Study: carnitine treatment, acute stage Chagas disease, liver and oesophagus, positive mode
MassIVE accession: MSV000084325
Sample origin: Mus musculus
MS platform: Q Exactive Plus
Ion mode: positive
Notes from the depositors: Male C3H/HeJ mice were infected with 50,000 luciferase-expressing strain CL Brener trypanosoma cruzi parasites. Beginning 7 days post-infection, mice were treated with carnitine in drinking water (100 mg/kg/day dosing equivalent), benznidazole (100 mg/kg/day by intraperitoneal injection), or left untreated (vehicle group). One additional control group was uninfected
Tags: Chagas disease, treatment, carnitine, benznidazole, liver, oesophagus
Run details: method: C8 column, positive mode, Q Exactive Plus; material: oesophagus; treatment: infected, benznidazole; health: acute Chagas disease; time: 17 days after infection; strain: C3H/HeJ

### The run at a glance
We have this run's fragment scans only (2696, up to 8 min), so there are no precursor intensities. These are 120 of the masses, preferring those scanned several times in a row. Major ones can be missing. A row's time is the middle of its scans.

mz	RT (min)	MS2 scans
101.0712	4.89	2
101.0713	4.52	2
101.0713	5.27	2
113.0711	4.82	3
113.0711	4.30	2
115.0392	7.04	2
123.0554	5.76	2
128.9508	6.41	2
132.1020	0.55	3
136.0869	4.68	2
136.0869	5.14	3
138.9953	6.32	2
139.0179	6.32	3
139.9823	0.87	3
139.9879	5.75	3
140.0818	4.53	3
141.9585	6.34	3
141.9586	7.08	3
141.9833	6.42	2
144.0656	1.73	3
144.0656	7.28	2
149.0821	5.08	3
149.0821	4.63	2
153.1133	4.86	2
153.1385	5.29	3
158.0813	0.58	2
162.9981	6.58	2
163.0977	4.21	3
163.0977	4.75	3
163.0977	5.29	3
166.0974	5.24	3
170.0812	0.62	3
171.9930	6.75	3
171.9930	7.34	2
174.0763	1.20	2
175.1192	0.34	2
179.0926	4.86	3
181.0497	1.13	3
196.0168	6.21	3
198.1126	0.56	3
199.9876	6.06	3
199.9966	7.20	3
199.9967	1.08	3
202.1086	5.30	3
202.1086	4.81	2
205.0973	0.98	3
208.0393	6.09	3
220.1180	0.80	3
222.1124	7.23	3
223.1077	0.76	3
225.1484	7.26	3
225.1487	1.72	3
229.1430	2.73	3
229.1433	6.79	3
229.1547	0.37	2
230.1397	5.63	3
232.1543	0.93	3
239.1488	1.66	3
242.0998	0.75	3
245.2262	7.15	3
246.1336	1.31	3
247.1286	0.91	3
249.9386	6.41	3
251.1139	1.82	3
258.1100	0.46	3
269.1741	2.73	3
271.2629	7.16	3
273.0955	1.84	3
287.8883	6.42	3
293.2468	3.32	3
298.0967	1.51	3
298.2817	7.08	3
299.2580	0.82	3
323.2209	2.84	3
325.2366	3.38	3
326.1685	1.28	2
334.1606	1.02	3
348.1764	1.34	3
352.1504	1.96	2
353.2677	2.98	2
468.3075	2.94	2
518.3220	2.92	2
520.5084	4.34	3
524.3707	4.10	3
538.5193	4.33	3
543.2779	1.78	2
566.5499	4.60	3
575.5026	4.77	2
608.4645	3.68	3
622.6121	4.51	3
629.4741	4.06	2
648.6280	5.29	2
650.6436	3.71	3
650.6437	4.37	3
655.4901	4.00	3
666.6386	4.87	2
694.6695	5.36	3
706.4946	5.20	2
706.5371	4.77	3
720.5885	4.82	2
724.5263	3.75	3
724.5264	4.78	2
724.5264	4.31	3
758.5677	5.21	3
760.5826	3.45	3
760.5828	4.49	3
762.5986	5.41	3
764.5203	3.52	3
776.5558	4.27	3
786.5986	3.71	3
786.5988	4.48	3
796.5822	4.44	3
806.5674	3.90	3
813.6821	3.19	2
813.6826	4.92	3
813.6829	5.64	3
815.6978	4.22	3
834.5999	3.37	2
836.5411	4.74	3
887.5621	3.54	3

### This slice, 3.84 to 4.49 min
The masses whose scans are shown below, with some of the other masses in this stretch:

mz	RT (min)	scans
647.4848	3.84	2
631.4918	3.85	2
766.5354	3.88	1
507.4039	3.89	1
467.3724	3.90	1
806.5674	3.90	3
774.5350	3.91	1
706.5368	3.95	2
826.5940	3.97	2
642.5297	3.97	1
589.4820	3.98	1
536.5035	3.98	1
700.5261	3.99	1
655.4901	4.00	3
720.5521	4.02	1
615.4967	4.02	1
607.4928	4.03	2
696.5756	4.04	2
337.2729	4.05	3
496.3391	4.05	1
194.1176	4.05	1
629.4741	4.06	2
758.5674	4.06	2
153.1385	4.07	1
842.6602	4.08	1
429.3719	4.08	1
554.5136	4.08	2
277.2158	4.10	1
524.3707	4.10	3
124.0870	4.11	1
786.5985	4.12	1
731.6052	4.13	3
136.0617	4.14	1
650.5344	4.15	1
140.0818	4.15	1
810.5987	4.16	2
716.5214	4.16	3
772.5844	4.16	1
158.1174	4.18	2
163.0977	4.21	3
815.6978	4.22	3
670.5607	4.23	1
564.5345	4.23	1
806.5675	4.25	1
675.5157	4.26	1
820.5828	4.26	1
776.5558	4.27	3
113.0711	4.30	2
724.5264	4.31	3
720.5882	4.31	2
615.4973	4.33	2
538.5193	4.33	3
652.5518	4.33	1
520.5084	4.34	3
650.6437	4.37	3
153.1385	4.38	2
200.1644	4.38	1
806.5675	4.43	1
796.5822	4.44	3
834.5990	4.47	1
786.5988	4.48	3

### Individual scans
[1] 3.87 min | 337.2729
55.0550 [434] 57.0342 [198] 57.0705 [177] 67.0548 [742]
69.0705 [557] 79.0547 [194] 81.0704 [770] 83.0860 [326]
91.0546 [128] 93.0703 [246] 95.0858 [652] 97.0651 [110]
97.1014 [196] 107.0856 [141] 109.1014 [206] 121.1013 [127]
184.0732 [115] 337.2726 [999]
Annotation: Assigned ions: 95.0858 C7H11+, 83.0860 C6H11+, 81.0704 C6H9+, 69.0705 C5H9+, 67.0548 C5H7+, 55.0550 C4H7+. Ion formula C21H37O3+; adduct and structure open.

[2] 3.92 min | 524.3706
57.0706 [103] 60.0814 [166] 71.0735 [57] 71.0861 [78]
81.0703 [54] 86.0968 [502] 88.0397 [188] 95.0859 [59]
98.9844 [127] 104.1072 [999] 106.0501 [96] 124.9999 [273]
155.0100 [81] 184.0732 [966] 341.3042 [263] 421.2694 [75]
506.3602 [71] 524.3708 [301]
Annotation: Assigned product ions: 184.0732 C5H15NO4P+, 104.1072 C5H14NO+, 86.0968 C5H12N+. Lipid: LPC 18:0 (C26H54NO7P, [M+H]+).

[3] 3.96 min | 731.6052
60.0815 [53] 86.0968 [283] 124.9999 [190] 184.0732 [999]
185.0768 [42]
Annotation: Assigned product ions: 184.0732 C5H15NO4P+, 124.9999 C2H6O4P+, 86.0968 C5H12N+. SM 36:1;O2, C41H83N2O6P, [M+H]+; sphingomyelin by its class-specific fragments. Sum composition; the individual chains are not resolved.

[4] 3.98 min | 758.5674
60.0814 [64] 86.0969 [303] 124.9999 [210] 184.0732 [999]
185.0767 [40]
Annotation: PC 34:2, C42H80NO8P, [M+H]+; phosphatidylcholine by its class-specific fragments.

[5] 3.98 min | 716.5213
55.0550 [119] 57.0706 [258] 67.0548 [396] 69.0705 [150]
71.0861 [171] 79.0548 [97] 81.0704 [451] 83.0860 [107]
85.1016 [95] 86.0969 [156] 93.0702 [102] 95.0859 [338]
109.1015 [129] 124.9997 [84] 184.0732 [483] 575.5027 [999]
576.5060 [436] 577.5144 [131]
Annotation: Peaks explained: 575.5027 C37H67O4+, 184.0732 C5H15NO4P+, 81.0704 C6H9+. Ion formula C39H75NO8P+; adduct and structure open.

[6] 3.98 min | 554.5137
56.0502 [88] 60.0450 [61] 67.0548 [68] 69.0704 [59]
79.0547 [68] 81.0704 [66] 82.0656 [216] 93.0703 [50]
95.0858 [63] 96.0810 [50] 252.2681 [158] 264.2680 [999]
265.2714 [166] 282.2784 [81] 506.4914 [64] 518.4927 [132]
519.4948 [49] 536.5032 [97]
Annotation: Ion C34H68NO4+, likely [M+H]+ of C34H67NO4; structure open. Class: Sphingolipids.

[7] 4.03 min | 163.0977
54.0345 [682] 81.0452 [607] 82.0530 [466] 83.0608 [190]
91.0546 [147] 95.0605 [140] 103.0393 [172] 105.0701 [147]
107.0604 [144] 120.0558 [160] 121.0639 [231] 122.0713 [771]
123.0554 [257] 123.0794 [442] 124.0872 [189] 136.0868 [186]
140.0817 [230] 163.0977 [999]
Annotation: Fragment formulas: 136.0868 C7H10N3+, 124.0872 C6H10N3+, 122.0713 C6H8N3+, 83.0608 C4H7N2+, 81.0452 C4H5N2+, 54.0345 C3H4N+. Ion formula C8H11N4+; adduct and structure open.

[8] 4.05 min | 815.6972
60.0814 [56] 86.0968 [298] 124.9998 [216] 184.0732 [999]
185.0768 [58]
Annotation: Assigned ions: 184.0732 C5H15NO4P+, 124.9998 C2H6O4P+, 86.0968 C5H12N+, 60.0814 C3H10N+. Fragments are those of a sphingomyelin. Mass fits SM 42:1;O2, C47H95N2O6P, as [M+H]+.

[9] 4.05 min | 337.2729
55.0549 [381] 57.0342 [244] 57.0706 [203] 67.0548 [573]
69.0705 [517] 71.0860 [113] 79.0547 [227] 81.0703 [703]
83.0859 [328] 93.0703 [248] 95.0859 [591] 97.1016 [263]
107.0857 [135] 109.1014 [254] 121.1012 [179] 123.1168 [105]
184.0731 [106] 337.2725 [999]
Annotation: Assigned ions: 95.0859 C7H11+, 83.0859 C6H11+, 81.0703 C6H9+, 69.0705 C5H9+, 67.0548 C5H7+, 55.0549 C4H7+. Ion formula C21H37O3+; adduct and structure open.

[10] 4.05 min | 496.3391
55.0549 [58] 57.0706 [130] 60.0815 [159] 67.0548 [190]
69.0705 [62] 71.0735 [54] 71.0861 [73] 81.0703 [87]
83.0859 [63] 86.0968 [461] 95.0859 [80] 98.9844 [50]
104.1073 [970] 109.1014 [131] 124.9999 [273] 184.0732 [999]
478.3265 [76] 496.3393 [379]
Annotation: Peaks explained: 184.0732 C5H15NO4P+, 104.1073 C5H14NO+. Lipid: LPC 16:0 (C24H50NO7P, [M+H]+). Branching and the place of the chain on the backbone are not determined.

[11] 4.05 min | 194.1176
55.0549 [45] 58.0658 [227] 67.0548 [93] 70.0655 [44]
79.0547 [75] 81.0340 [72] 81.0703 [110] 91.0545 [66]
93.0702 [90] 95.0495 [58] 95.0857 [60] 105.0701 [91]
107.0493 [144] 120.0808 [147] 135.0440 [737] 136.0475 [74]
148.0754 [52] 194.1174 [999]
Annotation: Fragments: 135.0440 C8H7O2+, 120.0808 C8H10N+, 58.0658 C3H8N+. Ion formula C11H16NO2+; adduct and structure open.

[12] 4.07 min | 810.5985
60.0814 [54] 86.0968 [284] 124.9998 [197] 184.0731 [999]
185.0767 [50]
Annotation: Assigned product ions: 184.0731 C5H15NO4P+, 124.9998 C2H6O4P+, 86.0968 C5H12N+. Fragments are those of a phosphatidylcholine. Mass fits PC 38:4, C46H84NO8P, as [M+H]+. Sum composition; the individual chains are not resolved.

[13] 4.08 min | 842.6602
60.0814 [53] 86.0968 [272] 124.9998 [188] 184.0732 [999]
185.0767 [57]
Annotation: Assigned product ions: 184.0732 C5H15NO4P+, 124.9998 C2H6O4P+, 86.0968 C5H12N+. [M+H]+ of PC 40:2, C48H92NO8P (rule-based lipid annotation). Only the total of carbons and double bonds is known.

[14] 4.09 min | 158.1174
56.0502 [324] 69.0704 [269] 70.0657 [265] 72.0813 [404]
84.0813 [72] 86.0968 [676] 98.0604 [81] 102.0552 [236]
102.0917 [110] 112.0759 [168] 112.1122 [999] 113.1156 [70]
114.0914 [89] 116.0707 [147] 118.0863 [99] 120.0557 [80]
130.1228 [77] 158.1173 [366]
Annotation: Fragment formulas: 112.1122 C7H14N+, 86.0968 C5H12N+. Ion C8H16NO2+, likely [M+H]+ of C8H15NO2; structure open.
Chance of each structure for C8H15NO2 [M+H]+:
  2-(ethenylamino)-4-methylpentanoic acid, C=CNC(CC(C)C)C(=O)O 0.13
  2-methyl-4-(2-methylpropyl)-1,3-oxazolidin-5-one, CC(C)CC1NC(C)OC1=O 0.04
  none of these 0.83

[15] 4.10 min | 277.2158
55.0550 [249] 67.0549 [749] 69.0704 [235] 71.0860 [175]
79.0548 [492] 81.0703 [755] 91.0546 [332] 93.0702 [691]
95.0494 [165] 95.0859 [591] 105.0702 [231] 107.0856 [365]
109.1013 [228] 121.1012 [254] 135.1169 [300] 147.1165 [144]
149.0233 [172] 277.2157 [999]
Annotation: Fragment formulas: 81.0703 C6H9+, 67.0549 C5H7+. Ion formula C18H29O2+; adduct and structure open.

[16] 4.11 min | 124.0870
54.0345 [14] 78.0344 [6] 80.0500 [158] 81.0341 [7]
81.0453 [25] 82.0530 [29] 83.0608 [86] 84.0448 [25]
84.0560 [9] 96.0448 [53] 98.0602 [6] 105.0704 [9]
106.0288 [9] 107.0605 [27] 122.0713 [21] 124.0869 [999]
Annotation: Peaks explained: 107.0605 C6H7N2+, 83.0608 C4H7N2+, 80.0500 C5H6N+. Ion formula C6H10N3+; adduct and structure open.

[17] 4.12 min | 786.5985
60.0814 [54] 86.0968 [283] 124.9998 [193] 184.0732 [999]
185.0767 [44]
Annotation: Fragments: 184.0732 C5H15NO4P+, 124.9998 C2H6O4P+, 86.0968 C5H12N+, 60.0814 C3H10N+. Lipid: PC 36:2 (C44H84NO8P, [M+H]+). Sum composition; the individual chains are not resolved.

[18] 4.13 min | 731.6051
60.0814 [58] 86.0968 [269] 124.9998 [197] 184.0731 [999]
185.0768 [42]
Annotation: Assigned ions: 184.0731 C5H15NO4P+, 124.9998 C2H6O4P+, 86.0968 C5H12N+, 60.0814 C3H10N+. SM 36:1;O2, C41H83N2O6P, [M+H]+; sphingomyelin by its class-specific fragments. Only the total of carbons and double bonds is known.

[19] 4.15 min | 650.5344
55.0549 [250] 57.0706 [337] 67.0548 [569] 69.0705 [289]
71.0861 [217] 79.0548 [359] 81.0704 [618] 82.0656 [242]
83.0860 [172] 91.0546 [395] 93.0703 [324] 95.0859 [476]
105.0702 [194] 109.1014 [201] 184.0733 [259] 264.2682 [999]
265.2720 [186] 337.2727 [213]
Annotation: Assigned ions: 264.2682 C18H34N+, 95.0859 C7H11+, 81.0704 C6H9+, 67.0548 C5H7+. Tentative composition C39H72NO6+.

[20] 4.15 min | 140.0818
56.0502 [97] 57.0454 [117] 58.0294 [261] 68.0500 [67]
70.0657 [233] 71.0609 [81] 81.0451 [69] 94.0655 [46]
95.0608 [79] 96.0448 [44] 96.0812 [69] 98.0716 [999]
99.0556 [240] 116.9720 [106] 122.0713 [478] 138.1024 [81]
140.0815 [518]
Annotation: Fragment formulas: 122.0713 C6H8N3+, 98.0716 C4H8N3+, 58.0294 C2H4NO+. Ion formula C6H10N3O+; adduct and structure open.

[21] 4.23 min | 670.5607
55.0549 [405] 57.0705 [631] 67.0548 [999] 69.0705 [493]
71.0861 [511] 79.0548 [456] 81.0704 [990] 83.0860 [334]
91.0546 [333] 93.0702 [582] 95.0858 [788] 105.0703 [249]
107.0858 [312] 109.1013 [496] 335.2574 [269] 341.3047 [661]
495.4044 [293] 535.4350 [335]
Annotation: Assigned product ions: 341.3047 C21H41O3+, 95.0858 C7H11+, 93.0702 C7H9+, 81.0704 C6H9+, 67.0548 C5H7+, 57.0705 C4H9+. Tentative composition C39H76NO7+.

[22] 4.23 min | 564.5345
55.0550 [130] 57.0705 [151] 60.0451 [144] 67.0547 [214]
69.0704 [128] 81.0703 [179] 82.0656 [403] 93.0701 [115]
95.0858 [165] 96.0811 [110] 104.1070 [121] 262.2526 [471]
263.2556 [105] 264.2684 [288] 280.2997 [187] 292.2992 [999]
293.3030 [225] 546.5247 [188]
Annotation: A weak lead: Cer 36:2;O2, C36H69NO3, [M+H]+.

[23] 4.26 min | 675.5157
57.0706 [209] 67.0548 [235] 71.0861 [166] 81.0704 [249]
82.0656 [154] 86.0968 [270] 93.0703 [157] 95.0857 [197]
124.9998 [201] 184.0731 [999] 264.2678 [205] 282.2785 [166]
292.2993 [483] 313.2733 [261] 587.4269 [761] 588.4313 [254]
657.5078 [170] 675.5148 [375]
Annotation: Neutral losses: H2O to 657.5078. Low-mass fragments fit 95.0857 C7H11+, 86.0968 C5H12N+, 81.0704 C6H9+, 67.0548 C5H7+, 57.0706 C4H9+.

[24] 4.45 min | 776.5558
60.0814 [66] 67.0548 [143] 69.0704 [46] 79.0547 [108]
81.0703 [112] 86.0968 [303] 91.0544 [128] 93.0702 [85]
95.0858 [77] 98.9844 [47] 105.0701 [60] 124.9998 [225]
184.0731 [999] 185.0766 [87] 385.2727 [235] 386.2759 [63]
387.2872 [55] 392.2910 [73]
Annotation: Tentative composition C45H79NO7P+.

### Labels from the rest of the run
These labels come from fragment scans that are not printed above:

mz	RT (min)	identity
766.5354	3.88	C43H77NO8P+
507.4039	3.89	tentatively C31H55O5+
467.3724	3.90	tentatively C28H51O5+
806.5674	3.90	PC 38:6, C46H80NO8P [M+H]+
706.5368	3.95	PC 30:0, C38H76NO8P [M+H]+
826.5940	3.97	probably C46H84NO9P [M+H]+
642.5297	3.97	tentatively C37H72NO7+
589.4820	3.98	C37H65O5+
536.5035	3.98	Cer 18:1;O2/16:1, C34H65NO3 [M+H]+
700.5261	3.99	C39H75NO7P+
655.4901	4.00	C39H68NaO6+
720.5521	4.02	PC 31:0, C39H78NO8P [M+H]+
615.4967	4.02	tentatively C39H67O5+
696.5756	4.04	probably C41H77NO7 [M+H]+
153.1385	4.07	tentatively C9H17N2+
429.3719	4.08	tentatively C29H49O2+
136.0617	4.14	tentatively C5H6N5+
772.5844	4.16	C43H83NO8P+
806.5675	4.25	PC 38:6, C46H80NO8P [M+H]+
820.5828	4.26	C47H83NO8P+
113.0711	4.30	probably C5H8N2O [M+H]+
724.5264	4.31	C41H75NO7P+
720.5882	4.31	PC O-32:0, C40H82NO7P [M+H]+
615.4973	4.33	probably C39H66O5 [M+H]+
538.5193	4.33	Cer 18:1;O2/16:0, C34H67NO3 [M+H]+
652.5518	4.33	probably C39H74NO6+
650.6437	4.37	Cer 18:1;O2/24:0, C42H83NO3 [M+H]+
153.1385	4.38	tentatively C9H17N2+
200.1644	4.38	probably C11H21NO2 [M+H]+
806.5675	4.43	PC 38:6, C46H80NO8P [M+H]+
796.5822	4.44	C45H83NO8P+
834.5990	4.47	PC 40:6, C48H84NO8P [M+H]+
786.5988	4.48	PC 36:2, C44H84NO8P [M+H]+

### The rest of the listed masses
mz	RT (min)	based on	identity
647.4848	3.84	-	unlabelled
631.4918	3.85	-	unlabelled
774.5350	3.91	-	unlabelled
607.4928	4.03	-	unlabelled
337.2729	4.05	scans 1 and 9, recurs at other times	C21H37O3+ (perhaps background, or a peak's tail)
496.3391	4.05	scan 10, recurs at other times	LPC 16:0, C24H50NO7P [M+H]+ (perhaps background, or a peak's tail)
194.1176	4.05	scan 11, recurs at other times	C11H16NO2+ (perhaps background, or a peak's tail)
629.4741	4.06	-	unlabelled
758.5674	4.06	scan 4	PC 34:2, C42H80NO8P [M+H]+
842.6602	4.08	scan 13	PC 40:2, C48H92NO8P [M+H]+
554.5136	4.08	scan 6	probably C34H67NO4 [M+H]+
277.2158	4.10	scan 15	C18H29O2+
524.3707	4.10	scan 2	LPC 18:0, C26H54NO7P [M+H]+
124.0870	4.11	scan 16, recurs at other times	C6H10N3+ (perhaps background, or a peak's tail)
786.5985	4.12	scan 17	PC 36:2, C44H84NO8P [M+H]+
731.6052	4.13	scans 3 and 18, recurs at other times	SM 36:1;O2, C41H83N2O6P [M+H]+ (perhaps background, or a peak's tail)
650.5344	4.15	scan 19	tentatively C39H72NO6+
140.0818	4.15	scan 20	C6H10N3O+
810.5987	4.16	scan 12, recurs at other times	PC 38:4, C46H84NO8P [M+H]+ (perhaps background, or a peak's tail)
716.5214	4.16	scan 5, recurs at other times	C39H75NO8P+ (perhaps background, or a peak's tail)
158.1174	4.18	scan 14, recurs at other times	probably C8H15NO2 [M+H]+ (perhaps background, or a peak's tail)
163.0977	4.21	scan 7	C8H11N4+
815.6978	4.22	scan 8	SM 42:1;O2, C47H95N2O6P [M+H]+
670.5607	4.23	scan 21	tentatively C39H76NO7+
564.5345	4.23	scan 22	tentatively Cer 36:2;O2, C36H69NO3 [M+H]+
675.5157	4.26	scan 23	unlabelled
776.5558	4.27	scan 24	tentatively C45H79NO7P+
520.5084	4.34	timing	probably [M+H-H2O]+ of the molecule that gives 538.5193 (Cer 18:1;O2/16:0)

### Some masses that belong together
- At 4.33 min, 2 masses probably come from one molecule, Cer 18:1;O2/16:0 (C34H67NO3): 538.5193 [M+H]+ and 520.5084 [M+H-H2O]+.